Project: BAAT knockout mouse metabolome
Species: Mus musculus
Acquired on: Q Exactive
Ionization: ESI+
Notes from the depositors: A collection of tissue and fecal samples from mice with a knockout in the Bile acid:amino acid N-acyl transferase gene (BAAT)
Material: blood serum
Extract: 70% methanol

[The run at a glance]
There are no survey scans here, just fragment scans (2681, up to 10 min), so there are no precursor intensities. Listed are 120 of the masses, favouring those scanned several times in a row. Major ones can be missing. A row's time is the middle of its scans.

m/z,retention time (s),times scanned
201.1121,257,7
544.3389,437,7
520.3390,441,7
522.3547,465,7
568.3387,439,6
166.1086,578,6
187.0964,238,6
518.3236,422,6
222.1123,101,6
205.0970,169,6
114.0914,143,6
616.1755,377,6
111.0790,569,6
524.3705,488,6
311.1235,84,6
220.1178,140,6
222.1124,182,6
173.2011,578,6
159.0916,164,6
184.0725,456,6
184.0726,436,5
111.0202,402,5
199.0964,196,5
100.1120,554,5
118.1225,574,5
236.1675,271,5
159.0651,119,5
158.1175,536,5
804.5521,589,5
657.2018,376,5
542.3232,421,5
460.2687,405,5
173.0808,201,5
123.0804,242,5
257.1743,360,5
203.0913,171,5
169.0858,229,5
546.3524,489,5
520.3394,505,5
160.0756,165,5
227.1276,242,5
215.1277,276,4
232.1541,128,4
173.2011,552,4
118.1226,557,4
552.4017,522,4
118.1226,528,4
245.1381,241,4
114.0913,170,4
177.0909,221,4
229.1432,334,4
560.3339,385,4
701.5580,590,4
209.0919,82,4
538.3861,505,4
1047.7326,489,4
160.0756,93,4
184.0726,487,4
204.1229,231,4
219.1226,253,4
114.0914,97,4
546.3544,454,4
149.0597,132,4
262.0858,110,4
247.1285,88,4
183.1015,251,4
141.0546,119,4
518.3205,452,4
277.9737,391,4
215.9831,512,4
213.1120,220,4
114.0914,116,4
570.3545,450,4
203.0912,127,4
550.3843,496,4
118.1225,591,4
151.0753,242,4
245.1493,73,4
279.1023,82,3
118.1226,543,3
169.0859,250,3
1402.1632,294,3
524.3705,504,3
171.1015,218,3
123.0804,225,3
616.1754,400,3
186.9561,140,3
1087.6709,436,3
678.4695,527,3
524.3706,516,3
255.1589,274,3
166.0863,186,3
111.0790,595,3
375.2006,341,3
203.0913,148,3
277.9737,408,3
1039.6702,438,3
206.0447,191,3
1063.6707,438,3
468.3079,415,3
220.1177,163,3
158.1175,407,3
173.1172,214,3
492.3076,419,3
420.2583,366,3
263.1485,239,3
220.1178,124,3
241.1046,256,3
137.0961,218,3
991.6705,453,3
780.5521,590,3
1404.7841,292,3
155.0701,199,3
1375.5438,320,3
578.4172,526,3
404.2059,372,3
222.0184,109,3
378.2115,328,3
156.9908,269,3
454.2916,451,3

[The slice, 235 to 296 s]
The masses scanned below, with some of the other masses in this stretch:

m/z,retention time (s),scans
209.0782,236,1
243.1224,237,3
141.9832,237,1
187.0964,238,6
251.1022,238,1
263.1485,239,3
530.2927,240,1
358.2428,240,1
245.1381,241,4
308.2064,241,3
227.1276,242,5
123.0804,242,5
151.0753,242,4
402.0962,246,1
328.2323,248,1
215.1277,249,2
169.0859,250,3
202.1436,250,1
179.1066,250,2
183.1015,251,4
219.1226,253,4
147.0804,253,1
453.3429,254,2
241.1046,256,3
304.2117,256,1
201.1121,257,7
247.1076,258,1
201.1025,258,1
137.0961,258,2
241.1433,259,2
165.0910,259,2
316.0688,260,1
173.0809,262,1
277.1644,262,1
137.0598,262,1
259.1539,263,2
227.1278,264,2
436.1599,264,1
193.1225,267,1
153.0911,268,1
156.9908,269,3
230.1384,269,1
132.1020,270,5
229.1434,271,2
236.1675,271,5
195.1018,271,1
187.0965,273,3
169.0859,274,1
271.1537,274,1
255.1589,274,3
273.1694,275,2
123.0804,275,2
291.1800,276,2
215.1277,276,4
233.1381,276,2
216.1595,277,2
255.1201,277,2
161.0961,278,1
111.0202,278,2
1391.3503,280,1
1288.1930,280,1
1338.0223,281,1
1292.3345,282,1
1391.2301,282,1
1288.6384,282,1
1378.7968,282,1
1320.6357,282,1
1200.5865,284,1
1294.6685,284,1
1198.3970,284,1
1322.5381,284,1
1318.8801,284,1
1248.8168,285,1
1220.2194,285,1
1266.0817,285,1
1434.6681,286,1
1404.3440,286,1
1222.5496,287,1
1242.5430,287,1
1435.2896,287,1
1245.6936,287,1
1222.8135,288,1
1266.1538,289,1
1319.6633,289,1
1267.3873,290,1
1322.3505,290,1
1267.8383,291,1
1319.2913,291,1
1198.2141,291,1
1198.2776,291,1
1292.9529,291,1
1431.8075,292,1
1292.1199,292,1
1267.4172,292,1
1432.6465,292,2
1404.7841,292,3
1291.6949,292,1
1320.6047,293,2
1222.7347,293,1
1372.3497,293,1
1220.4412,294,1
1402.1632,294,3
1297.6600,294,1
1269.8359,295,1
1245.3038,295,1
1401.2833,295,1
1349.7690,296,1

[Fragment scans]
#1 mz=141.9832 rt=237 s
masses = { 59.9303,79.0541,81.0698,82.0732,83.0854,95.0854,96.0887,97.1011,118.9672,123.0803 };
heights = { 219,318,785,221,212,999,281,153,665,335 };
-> Formula: undetermined. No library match.

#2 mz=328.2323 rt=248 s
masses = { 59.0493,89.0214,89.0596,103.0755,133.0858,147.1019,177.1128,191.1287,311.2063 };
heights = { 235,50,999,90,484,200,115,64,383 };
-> [M+NH4]+ of C14H30O7; best candidate, uncertain: COCCOCCOCCOCCOCCOCCOC. Class: Organooxygen compounds.
Assigned peaks: 59.0493: C3H7O+; 89.0596: C4H9O2+; 103.0755: C5H11O2+; 133.0858: C6H13O3+; 147.1019: C7H15O3+; 177.1128: C8H17O4+; 311.2063: C14H31O7+ (loss of NH3)
Candidates for C14H30O7 [M+NH4]+, with the chance of each: COCCOCCOCCOCCOCCOCCOC: 0.60; something else: 0.40

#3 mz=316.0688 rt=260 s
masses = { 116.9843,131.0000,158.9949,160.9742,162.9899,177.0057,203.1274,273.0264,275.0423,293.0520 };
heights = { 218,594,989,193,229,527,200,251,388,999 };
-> Formula: undetermined. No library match.

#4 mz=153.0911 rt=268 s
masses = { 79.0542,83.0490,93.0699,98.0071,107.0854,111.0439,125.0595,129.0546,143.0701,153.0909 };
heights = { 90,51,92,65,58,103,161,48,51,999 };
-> Ion formula C9H13O2+; adduct and structure open.
Assigned peaks: 79.0542: C6H7+ (loss of C3H6O2); 83.0490: C5H7O+ (loss of C4H6O); 93.0699: C7H9+ (loss of C2H4O2); 107.0854: C8H11+ (loss of CH2O2); 111.0439: C6H7O2+ (loss of C3H6); 125.0595: C7H9O2+ (loss of C2H4); 153.0909: C9H13O2+ (precursor)

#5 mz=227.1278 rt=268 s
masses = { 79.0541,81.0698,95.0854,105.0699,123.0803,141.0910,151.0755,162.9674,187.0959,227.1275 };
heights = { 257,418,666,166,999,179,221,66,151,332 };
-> Ion formula C12H19O4+; adduct and structure open. Possibly formed in the source.
Assigned peaks: 79.0541: C6H7+; 81.0698: C6H9+; 95.0854: C7H11+; 105.0699: C8H9+; 123.0803: C8H11O+; 141.0910: C8H13O2+ (loss of C4H6O2); 151.0755: C9H11O2+ (loss of C3H8O2); 187.0959: C9H15O4+ (loss of C3H4); 227.1275: C12H19O4+ (precursor)

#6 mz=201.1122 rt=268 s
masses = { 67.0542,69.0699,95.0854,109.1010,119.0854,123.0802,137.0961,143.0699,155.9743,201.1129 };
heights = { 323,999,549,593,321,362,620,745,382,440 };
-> Ion formula C10H17O4+; adduct and structure open.
Assigned peaks: 67.0542: C5H7+; 69.0699: C5H9+; 95.0854: C7H11+; 109.1010: C8H13+ (loss of C2H4O4); 119.0854: C9H11+; 123.0802: C8H11O+ (loss of C2H6O3); 137.0961: C9H13O+ (loss of CH2O2 + H2O); 143.0699: C7H11O3+ (loss of C3H6O); 201.1129: C10H17O4+ (precursor)

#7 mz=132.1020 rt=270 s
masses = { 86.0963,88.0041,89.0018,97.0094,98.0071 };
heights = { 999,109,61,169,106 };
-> Likely formula C6H13NO2 ([M+H]+, ion C6H14NO2+).
Assigned peaks: 86.0963: C5H12N+ (loss of CH2O2)
Candidates for C6H13NO2 [M+H]+, with the chance of each: Leucine, CC(C)CC(N)C(=O)O: 0.13; Isoleucine, CCC(C)C(N)C(=O)O: 0.06; Norleucine, CCCCC(N)C(=O)O: 0.04; something else: 0.77

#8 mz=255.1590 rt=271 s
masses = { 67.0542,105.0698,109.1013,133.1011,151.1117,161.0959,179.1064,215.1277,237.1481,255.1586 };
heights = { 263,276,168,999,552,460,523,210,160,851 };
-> Ion formula C14H23O4+; adduct and structure open.
Assigned peaks: 67.0542: C5H7+; 105.0698: C8H9+; 109.1013: C8H13+; 133.1011: C10H13+; 151.1117: C10H15O+; 161.0959: C11H13O+; 179.1064: C11H15O2+ (loss of C3H8O2); 215.1277: C11H19O4+ (loss of C3H4); 237.1481: C14H21O3+ (loss of H2O); 255.1586: C14H23O4+ (precursor)

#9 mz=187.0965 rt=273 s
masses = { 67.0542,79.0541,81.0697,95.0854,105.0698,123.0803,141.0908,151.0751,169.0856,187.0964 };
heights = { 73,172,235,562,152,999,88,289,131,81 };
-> Ion formula C9H15O4+; adduct and structure open.
Assigned peaks: 67.0542: C5H7+; 79.0541: C6H7+; 81.0697: C6H9+; 95.0854: C7H11+ (loss of C2H4O4); 105.0698: C8H9+; 123.0803: C8H11O+ (loss of CH2O2 + H2O); 141.0908: C8H13O2+ (loss of CH2O2); 151.0751: C9H11O2+ (loss of 2 H2O); 169.0856: C9H13O3+ (loss of H2O); 187.0964: C9H15O4+ (precursor)

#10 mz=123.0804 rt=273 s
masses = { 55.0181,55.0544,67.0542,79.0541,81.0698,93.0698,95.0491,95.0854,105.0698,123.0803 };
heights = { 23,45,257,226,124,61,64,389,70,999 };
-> Ion formula C8H11O+; adduct and structure open.
Assigned peaks: 55.0181: C3H3O+ (loss of C5H8); 55.0544: C4H7+ (loss of C4H4O); 67.0542: C5H7+ (loss of C3H4O); 79.0541: C6H7+ (loss of C2H4O); 81.0698: C6H9+ (loss of C2H2O); 93.0698: C7H9+ (loss of CH2O); 95.0491: C6H7O+ (loss of C2H4); 95.0854: C7H11+ (loss of CO); 105.0698: C8H9+ (loss of H2O); 123.0803: C8H11O+ (precursor)

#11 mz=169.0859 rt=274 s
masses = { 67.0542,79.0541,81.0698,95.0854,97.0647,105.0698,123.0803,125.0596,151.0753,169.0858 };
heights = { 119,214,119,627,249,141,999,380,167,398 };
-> Ion formula C9H13O3+; adduct and structure open.
Assigned peaks: 67.0542: C5H7+; 79.0541: C6H7+ (loss of C3H6O3); 81.0698: C6H9+ (loss of C3H4O3); 95.0854: C7H11+ (loss of C2H2O3); 97.0647: C6H9O+ (loss of C3H4O2); 105.0698: C8H9+ (loss of CH2O2 + H2O); 123.0803: C8H11O+ (loss of CH2O2); 125.0596: C7H9O2+ (loss of C2H4O); 151.0753: C9H11O2+ (loss of H2O); 169.0858: C9H13O3+ (precursor)

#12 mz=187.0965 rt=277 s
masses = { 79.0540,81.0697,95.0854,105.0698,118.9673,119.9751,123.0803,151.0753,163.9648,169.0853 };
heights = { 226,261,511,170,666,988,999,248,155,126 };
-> Likely formula C9H14O4 ([M+H]+, ion C9H15O4+).
Assigned peaks: 79.0540: C6H7+; 81.0697: C6H9+; 95.0854: C7H11+ (loss of C2H4O4); 105.0698: C8H9+; 123.0803: C8H11O+ (loss of CH2O2 + H2O); 151.0753: C9H11O2+ (loss of 2 H2O); 169.0853: C9H13O3+ (loss of H2O)

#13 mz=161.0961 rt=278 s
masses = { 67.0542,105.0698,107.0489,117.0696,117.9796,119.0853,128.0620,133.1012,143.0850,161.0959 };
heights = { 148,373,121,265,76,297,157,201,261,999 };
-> Losses from the precursor: H2O to 143.0850, CO to 133.1012, C2H2O to 119.0853. Tentative formulas, best first: C11H13O+, score 0.97. Under C11H13O+: assigned product ions: 143.0850 C11H11+, 133.1012 C10H13+, 119.0853 C9H11+, 117.0696 C9H9+, 107.0489 C7H7O+, 105.0698 C8H9+, 67.0542 C5H7+. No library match.

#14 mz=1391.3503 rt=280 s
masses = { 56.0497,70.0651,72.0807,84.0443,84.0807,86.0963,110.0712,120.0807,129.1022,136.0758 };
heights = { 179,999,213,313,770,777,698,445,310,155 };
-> Low-mass fragments fit 136.0758 C8H10NO+, 129.1022 C6H13N2O+, 120.0807 C8H10N+, 110.0712 C5H8N3+, 86.0963 C5H12N+, 84.0807 C5H10N+, 84.0443 C4H6NO+, 72.0807 C4H10N+, 70.0651 C4H8N+, 56.0497 C3H6N+. Formula: undetermined. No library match.

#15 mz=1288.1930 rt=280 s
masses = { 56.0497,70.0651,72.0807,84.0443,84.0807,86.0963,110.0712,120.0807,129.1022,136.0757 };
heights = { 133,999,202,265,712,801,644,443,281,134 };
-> Low-mass fragments fit 136.0757 C8H10NO+, 129.1022 C6H13N2O+, 120.0807 C8H10N+, 110.0712 C5H8N3+, 86.0963 C5H12N+, 84.0807 C5H10N+, 84.0443 C4H6NO+, 72.0807 C4H10N+, 70.0651 C4H8N+, 56.0497 C3H6N+. Formula: undetermined. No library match.

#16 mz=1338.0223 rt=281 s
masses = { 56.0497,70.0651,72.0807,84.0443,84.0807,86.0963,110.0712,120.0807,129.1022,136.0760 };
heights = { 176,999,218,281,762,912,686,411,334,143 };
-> Low-mass fragments fit 136.0760 C8H10NO+, 129.1022 C6H13N2O+, 120.0807 C8H10N+, 110.0712 C5H8N3+, 86.0963 C5H12N+, 84.0807 C5H10N+, 84.0443 C4H6NO+, 72.0807 C4H10N+, 70.0651 C4H8N+, 56.0497 C3H6N+. Formula: undetermined. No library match.

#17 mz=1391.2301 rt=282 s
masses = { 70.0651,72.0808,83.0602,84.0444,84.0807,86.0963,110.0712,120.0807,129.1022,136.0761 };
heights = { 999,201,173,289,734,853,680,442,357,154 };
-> Low-mass fragments fit 136.0761 C8H10NO+, 129.1022 C6H13N2O+, 120.0807 C8H10N+, 110.0712 C5H8N3+, 86.0963 C5H12N+, 84.0807 C5H10N+, 84.0444 C4H6NO+, 83.0602 C4H7N2+, 72.0808 C4H10N+, 70.0651 C4H8N+. Formula: undetermined. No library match.

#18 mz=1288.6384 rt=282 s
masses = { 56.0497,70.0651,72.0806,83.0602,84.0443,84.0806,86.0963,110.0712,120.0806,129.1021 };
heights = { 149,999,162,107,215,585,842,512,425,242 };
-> Low-mass fragments fit 129.1021 C6H13N2O+, 120.0806 C8H10N+, 110.0712 C5H8N3+, 86.0963 C5H12N+, 84.0806 C5H10N+, 84.0443 C4H6NO+, 83.0602 C4H7N2+, 72.0806 C4H10N+, 70.0651 C4H8N+, 56.0497 C3H6N+. Formula: undetermined. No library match.

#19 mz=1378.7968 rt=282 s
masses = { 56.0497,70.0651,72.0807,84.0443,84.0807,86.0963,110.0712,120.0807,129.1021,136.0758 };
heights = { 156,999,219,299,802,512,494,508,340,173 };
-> Low-mass fragments fit 136.0758 C8H10NO+, 129.1021 C6H13N2O+, 120.0807 C8H10N+, 110.0712 C5H8N3+, 86.0963 C5H12N+, 84.0807 C5H10N+, 84.0443 C4H6NO+, 72.0807 C4H10N+, 70.0651 C4H8N+, 56.0497 C3H6N+. Formula: undetermined. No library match.

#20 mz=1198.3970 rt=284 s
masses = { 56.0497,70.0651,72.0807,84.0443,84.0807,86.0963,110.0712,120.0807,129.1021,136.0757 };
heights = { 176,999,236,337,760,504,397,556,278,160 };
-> Low-mass fragments fit 136.0757 C8H10NO+, 129.1021 C6H13N2O+, 120.0807 C8H10N+, 110.0712 C5H8N3+, 86.0963 C5H12N+, 84.0807 C5H10N+, 84.0443 C4H6NO+, 72.0807 C4H10N+, 70.0651 C4H8N+, 56.0497 C3H6N+. Formula: undetermined. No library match.

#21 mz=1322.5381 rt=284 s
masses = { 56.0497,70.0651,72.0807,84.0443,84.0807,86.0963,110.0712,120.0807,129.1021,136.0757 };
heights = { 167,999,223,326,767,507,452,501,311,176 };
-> Low-mass fragments fit 136.0757 C8H10NO+, 129.1021 C6H13N2O+, 120.0807 C8H10N+, 110.0712 C5H8N3+, 86.0963 C5H12N+, 84.0807 C5H10N+, 84.0443 C4H6NO+, 72.0807 C4H10N+, 70.0651 C4H8N+, 56.0497 C3H6N+. Formula: undetermined. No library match.

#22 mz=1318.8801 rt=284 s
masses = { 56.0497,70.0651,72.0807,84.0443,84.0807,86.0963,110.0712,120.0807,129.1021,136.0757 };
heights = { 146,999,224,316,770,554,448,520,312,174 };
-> Low-mass fragments fit 136.0757 C8H10NO+, 129.1021 C6H13N2O+, 120.0807 C8H10N+, 110.0712 C5H8N3+, 86.0963 C5H12N+, 84.0807 C5H10N+, 84.0443 C4H6NO+, 72.0807 C4H10N+, 70.0651 C4H8N+, 56.0497 C3H6N+. Formula: undetermined. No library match.

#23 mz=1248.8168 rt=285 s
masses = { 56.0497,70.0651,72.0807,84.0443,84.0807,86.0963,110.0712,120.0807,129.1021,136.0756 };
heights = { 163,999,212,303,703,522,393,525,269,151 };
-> Low-mass fragments fit 136.0756 C8H10NO+, 129.1021 C6H13N2O+, 120.0807 C8H10N+, 110.0712 C5H8N3+, 86.0963 C5H12N+, 84.0807 C5H10N+, 84.0443 C4H6NO+, 72.0807 C4H10N+, 70.0651 C4H8N+, 56.0497 C3H6N+. Formula: undetermined. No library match.

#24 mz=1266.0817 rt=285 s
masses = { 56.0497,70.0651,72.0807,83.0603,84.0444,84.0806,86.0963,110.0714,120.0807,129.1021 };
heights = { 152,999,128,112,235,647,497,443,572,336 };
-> Low-mass fragments fit 129.1021 C6H13N2O+, 120.0807 C8H10N+, 110.0714 C5H8N3+, 86.0963 C5H12N+, 84.0806 C5H10N+, 84.0444 C4H6NO+, 83.0603 C4H7N2+, 72.0807 C4H10N+, 70.0651 C4H8N+, 56.0497 C3H6N+. Formula: undetermined. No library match.

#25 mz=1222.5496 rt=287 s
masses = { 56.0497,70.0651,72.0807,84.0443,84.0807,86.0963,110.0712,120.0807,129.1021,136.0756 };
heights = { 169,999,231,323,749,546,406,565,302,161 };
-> Low-mass fragments fit 136.0756 C8H10NO+, 129.1021 C6H13N2O+, 120.0807 C8H10N+, 110.0712 C5H8N3+, 86.0963 C5H12N+, 84.0807 C5H10N+, 84.0443 C4H6NO+, 72.0807 C4H10N+, 70.0651 C4H8N+, 56.0497 C3H6N+. Formula: undetermined. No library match.

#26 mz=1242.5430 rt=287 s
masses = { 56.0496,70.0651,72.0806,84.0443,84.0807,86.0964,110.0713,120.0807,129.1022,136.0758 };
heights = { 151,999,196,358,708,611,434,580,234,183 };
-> Low-mass fragments fit 136.0758 C8H10NO+, 129.1022 C6H13N2O+, 120.0807 C8H10N+, 110.0713 C5H8N3+, 86.0964 C5H12N+, 84.0807 C5H10N+, 84.0443 C4H6NO+, 72.0806 C4H10N+, 70.0651 C4H8N+, 56.0496 C3H6N+. Formula: undetermined. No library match.

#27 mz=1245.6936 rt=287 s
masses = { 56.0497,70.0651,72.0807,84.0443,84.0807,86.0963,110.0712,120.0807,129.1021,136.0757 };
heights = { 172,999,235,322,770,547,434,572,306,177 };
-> Low-mass fragments fit 136.0757 C8H10NO+, 129.1021 C6H13N2O+, 120.0807 C8H10N+, 110.0712 C5H8N3+, 86.0963 C5H12N+, 84.0807 C5H10N+, 84.0443 C4H6NO+, 72.0807 C4H10N+, 70.0651 C4H8N+, 56.0497 C3H6N+. Formula: undetermined. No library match.

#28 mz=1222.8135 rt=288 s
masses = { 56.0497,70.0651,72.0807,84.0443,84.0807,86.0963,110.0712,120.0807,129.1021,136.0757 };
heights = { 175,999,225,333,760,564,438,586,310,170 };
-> Low-mass fragments fit 136.0757 C8H10NO+, 129.1021 C6H13N2O+, 120.0807 C8H10N+, 110.0712 C5H8N3+, 86.0963 C5H12N+, 84.0807 C5H10N+, 84.0443 C4H6NO+, 72.0807 C4H10N+, 70.0651 C4H8N+, 56.0497 C3H6N+. Formula: undetermined. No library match.

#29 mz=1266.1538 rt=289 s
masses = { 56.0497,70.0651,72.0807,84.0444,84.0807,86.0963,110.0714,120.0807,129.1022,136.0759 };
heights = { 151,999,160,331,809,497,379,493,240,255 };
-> Low-mass fragments fit 136.0759 C8H10NO+, 129.1022 C6H13N2O+, 120.0807 C8H10N+, 110.0714 C5H8N3+, 86.0963 C5H12N+, 84.0807 C5H10N+, 84.0444 C4H6NO+, 72.0807 C4H10N+, 70.0651 C4H8N+, 56.0497 C3H6N+. Formula: undetermined. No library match.

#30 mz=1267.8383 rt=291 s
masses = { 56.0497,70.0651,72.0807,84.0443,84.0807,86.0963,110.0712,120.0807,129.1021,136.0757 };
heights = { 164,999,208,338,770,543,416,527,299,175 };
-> Low-mass fragments fit 136.0757 C8H10NO+, 129.1021 C6H13N2O+, 120.0807 C8H10N+, 110.0712 C5H8N3+, 86.0963 C5H12N+, 84.0807 C5H10N+, 84.0443 C4H6NO+, 72.0807 C4H10N+, 70.0651 C4H8N+, 56.0497 C3H6N+. Formula: undetermined. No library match.

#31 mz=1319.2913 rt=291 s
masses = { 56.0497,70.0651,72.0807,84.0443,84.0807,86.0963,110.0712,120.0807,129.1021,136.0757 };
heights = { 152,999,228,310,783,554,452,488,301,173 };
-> Low-mass fragments fit 136.0757 C8H10NO+, 129.1021 C6H13N2O+, 120.0807 C8H10N+, 110.0712 C5H8N3+, 86.0963 C5H12N+, 84.0807 C5H10N+, 84.0443 C4H6NO+, 72.0807 C4H10N+, 70.0651 C4H8N+, 56.0497 C3H6N+. Formula: undetermined. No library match.

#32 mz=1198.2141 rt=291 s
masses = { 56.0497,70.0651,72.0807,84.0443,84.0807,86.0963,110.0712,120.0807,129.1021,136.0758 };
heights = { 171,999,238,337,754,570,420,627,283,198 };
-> Low-mass fragments fit 136.0758 C8H10NO+, 129.1021 C6H13N2O+, 120.0807 C8H10N+, 110.0712 C5H8N3+, 86.0963 C5H12N+, 84.0807 C5H10N+, 84.0443 C4H6NO+, 72.0807 C4H10N+, 70.0651 C4H8N+, 56.0497 C3H6N+. Formula: undetermined. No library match.

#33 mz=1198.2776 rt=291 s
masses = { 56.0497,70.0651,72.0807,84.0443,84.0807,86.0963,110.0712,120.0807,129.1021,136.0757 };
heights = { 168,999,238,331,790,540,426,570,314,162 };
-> Low-mass fragments fit 136.0757 C8H10NO+, 129.1021 C6H13N2O+, 120.0807 C8H10N+, 110.0712 C5H8N3+, 86.0963 C5H12N+, 84.0807 C5H10N+, 84.0443 C4H6NO+, 72.0807 C4H10N+, 70.0651 C4H8N+, 56.0497 C3H6N+. Formula: undetermined. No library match.

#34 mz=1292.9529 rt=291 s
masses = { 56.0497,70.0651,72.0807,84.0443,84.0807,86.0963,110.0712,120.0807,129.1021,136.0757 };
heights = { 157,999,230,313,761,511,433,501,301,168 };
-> Low-mass fragments fit 136.0757 C8H10NO+, 129.1021 C6H13N2O+, 120.0807 C8H10N+, 110.0712 C5H8N3+, 86.0963 C5H12N+, 84.0807 C5H10N+, 84.0443 C4H6NO+, 72.0807 C4H10N+, 70.0651 C4H8N+, 56.0497 C3H6N+. Formula: undetermined. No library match.

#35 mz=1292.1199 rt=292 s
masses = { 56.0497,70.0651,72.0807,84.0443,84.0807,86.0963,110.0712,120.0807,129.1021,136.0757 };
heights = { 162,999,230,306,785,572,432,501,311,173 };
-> Low-mass fragments fit 136.0757 C8H10NO+, 129.1021 C6H13N2O+, 120.0807 C8H10N+, 110.0712 C5H8N3+, 86.0963 C5H12N+, 84.0807 C5H10N+, 84.0443 C4H6NO+, 72.0807 C4H10N+, 70.0651 C4H8N+, 56.0497 C3H6N+. Formula: undetermined. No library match.

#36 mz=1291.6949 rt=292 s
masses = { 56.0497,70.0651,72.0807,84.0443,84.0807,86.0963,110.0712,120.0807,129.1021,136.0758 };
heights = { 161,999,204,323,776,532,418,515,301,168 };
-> Low-mass fragments fit 136.0758 C8H10NO+, 129.1021 C6H13N2O+, 120.0807 C8H10N+, 110.0712 C5H8N3+, 86.0963 C5H12N+, 84.0807 C5H10N+, 84.0443 C4H6NO+, 72.0807 C4H10N+, 70.0651 C4H8N+, 56.0497 C3H6N+. Formula: undetermined. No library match.

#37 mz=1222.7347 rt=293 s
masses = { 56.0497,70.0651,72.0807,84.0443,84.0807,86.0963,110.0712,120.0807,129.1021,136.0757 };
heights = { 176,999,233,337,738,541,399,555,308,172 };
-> Low-mass fragments fit 136.0757 C8H10NO+, 129.1021 C6H13N2O+, 120.0807 C8H10N+, 110.0712 C5H8N3+, 86.0963 C5H12N+, 84.0807 C5H10N+, 84.0443 C4H6NO+, 72.0807 C4H10N+, 70.0651 C4H8N+, 56.0497 C3H6N+. Formula: undetermined. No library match.

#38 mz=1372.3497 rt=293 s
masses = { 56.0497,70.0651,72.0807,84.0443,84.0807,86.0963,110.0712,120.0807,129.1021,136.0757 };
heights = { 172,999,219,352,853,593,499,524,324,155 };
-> Low-mass fragments fit 136.0757 C8H10NO+, 129.1021 C6H13N2O+, 120.0807 C8H10N+, 110.0712 C5H8N3+, 86.0963 C5H12N+, 84.0807 C5H10N+, 84.0443 C4H6NO+, 72.0807 C4H10N+, 70.0651 C4H8N+, 56.0497 C3H6N+. Formula: undetermined. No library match.

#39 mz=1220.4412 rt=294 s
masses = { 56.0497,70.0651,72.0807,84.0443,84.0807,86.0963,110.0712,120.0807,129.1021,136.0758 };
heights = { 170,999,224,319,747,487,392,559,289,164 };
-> Low-mass fragments fit 136.0758 C8H10NO+, 129.1021 C6H13N2O+, 120.0807 C8H10N+, 110.0712 C5H8N3+, 86.0963 C5H12N+, 84.0807 C5H10N+, 84.0443 C4H6NO+, 72.0807 C4H10N+, 70.0651 C4H8N+, 56.0497 C3H6N+. Formula: undetermined. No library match.

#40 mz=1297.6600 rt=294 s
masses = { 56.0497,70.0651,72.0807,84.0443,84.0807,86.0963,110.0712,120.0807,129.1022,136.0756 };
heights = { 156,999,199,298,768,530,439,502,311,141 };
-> Low-mass fragments fit 136.0756 C8H10NO+, 129.1022 C6H13N2O+, 120.0807 C8H10N+, 110.0712 C5H8N3+, 86.0963 C5H12N+, 84.0807 C5H10N+, 84.0443 C4H6NO+, 72.0807 C4H10N+, 70.0651 C4H8N+, 56.0497 C3H6N+. Formula: undetermined. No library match.

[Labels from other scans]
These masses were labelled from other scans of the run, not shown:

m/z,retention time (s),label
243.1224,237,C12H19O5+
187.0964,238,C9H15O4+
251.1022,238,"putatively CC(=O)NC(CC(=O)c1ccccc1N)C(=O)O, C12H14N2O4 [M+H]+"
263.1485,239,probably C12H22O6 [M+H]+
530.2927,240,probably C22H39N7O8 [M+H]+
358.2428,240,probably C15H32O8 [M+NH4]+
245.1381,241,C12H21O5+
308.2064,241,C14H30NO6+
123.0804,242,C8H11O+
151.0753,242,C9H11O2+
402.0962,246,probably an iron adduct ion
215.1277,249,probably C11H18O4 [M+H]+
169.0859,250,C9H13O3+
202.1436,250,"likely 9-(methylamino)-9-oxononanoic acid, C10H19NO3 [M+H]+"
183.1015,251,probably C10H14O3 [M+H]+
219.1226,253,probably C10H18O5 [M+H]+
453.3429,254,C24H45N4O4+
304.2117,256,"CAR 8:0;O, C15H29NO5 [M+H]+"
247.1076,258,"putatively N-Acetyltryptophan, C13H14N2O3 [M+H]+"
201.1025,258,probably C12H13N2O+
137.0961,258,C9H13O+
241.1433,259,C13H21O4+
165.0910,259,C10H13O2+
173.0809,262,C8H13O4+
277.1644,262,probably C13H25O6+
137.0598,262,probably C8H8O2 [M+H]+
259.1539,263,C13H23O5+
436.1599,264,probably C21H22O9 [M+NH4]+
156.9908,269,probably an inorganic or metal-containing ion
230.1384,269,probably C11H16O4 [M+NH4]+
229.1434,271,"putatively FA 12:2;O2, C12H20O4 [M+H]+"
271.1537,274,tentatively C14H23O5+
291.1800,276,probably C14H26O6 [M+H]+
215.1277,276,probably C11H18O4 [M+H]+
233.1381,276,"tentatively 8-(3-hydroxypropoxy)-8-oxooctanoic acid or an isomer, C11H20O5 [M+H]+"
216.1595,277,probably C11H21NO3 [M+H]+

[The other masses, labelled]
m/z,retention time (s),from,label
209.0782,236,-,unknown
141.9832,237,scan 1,unknown
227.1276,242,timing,probably [M+H-2H2O]+ of the molecule that gives 263.1485 (C12H22O6)
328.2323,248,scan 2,"tentatively COCCOCCOCCOCCOCCOCCOC, C14H30O7 [M+NH4]+, usually a lab contaminant"
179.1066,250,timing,probably [M+H-2H2O]+ of the molecule that gives 215.1277 (C11H18O4)
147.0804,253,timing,probably [M+H-2H2O]+ of the molecule that gives 183.1015 (C10H14O3)
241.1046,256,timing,probably [M+Na]+ of the molecule that gives 219.1226 (C10H18O5)
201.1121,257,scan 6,C10H17O4+
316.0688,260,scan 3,unknown
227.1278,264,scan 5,C12H19O4+
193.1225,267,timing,probably [M+H-2H2O]+ of the molecule that gives 229.1434 (putatively FA 12:2;O2)
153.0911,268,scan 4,C9H13O2+
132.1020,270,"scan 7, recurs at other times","probably C6H13NO2 [M+H]+ (perhaps background, or a peak's tail)"
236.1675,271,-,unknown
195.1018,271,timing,probably [M+H-H2O]+ of the molecule that gives 230.1384 (C11H16O4)
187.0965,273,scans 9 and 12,probably C9H14O4 [M+H]+
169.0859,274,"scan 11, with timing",probably [M+H-H2O]+ of the molecule that gives 187.0965 (C9H14O4)
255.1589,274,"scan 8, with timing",probably [M+H-2H2O]+ of the molecule that gives 291.1800 (C14H26O6)
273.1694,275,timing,probably [M+H-H2O]+ of the molecule that gives 291.1800 (C14H26O6)
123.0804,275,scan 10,C8H11O+
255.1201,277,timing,probably [M+Na]+ of the molecule that gives 233.1381 (tentatively 8-(3-hydroxypropoxy)-8-oxooctanoic acid or an isomer)
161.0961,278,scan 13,unknown
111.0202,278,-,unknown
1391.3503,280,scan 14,unknown
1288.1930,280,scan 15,unknown
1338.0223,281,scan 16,unknown
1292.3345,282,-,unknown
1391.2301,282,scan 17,unknown
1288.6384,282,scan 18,unknown
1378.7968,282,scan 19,unknown
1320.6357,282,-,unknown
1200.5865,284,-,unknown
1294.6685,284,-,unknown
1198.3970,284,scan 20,unknown
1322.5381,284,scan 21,unknown
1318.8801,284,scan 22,unknown
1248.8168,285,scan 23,unknown
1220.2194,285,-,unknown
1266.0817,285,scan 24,unknown
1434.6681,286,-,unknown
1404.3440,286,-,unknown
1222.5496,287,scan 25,unknown
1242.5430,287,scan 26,unknown
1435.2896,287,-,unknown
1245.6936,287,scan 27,unknown
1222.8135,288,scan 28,unknown
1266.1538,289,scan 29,unknown
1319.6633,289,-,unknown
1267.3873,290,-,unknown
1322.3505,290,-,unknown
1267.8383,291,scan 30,unknown
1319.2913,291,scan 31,unknown
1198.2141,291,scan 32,unknown
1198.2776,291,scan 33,unknown
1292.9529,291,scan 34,unknown
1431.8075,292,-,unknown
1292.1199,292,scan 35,unknown
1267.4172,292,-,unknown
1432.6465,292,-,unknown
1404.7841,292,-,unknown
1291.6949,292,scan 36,unknown
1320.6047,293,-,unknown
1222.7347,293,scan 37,unknown
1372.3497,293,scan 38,unknown
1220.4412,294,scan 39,unknown
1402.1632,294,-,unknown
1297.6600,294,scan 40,unknown
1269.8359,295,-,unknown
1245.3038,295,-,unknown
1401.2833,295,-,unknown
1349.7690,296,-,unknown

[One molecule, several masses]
- At 239 s, 2 masses probably come from one molecule, C12H22O6: 263.1485 [M+H]+ and 227.1276 [M+H-2H2O]+.
- At 249 s, 2 masses probably come from one molecule, C11H18O4: 215.1277 [M+H]+ and 179.1066 [M+H-2H2O]+.
- At 251 s, 2 masses probably come from one molecule, C10H14O3: 183.1015 [M+H]+ and 147.0804 [M+H-2H2O]+.
- At 253 s, 2 masses probably come from one molecule, C10H18O5: 219.1226 [M+H]+ and 241.1046 [M+Na]+.
- At 269 s, 2 masses probably come from one molecule, C11H16O4: 230.1384 [M+NH4]+ and 195.1018 [M+H-H2O]+.
- At 271 s, 2 masses probably come from one molecule, putatively FA 12:2;O2 (C12H20O4): 229.1434 [M+H]+ and 193.1225 [M+H-2H2O]+.
- At 273 s, 2 masses probably come from one molecule, C9H14O4: 187.0965 [M+H]+ and 169.0859 [M+H-H2O]+.
- At 276 s, 3 masses probably come from one molecule, C14H26O6: 291.1800 [M+H]+, 273.1694 [M+H-H2O]+ and 255.1589 [M+H-2H2O]+.
- At 276 s, 2 masses probably come from one molecule, tentatively 8-(3-hydroxypropoxy)-8-oxooctanoic acid or an isomer (C11H20O5): 233.1381 [M+H]+ and 255.1201 [M+Na]+.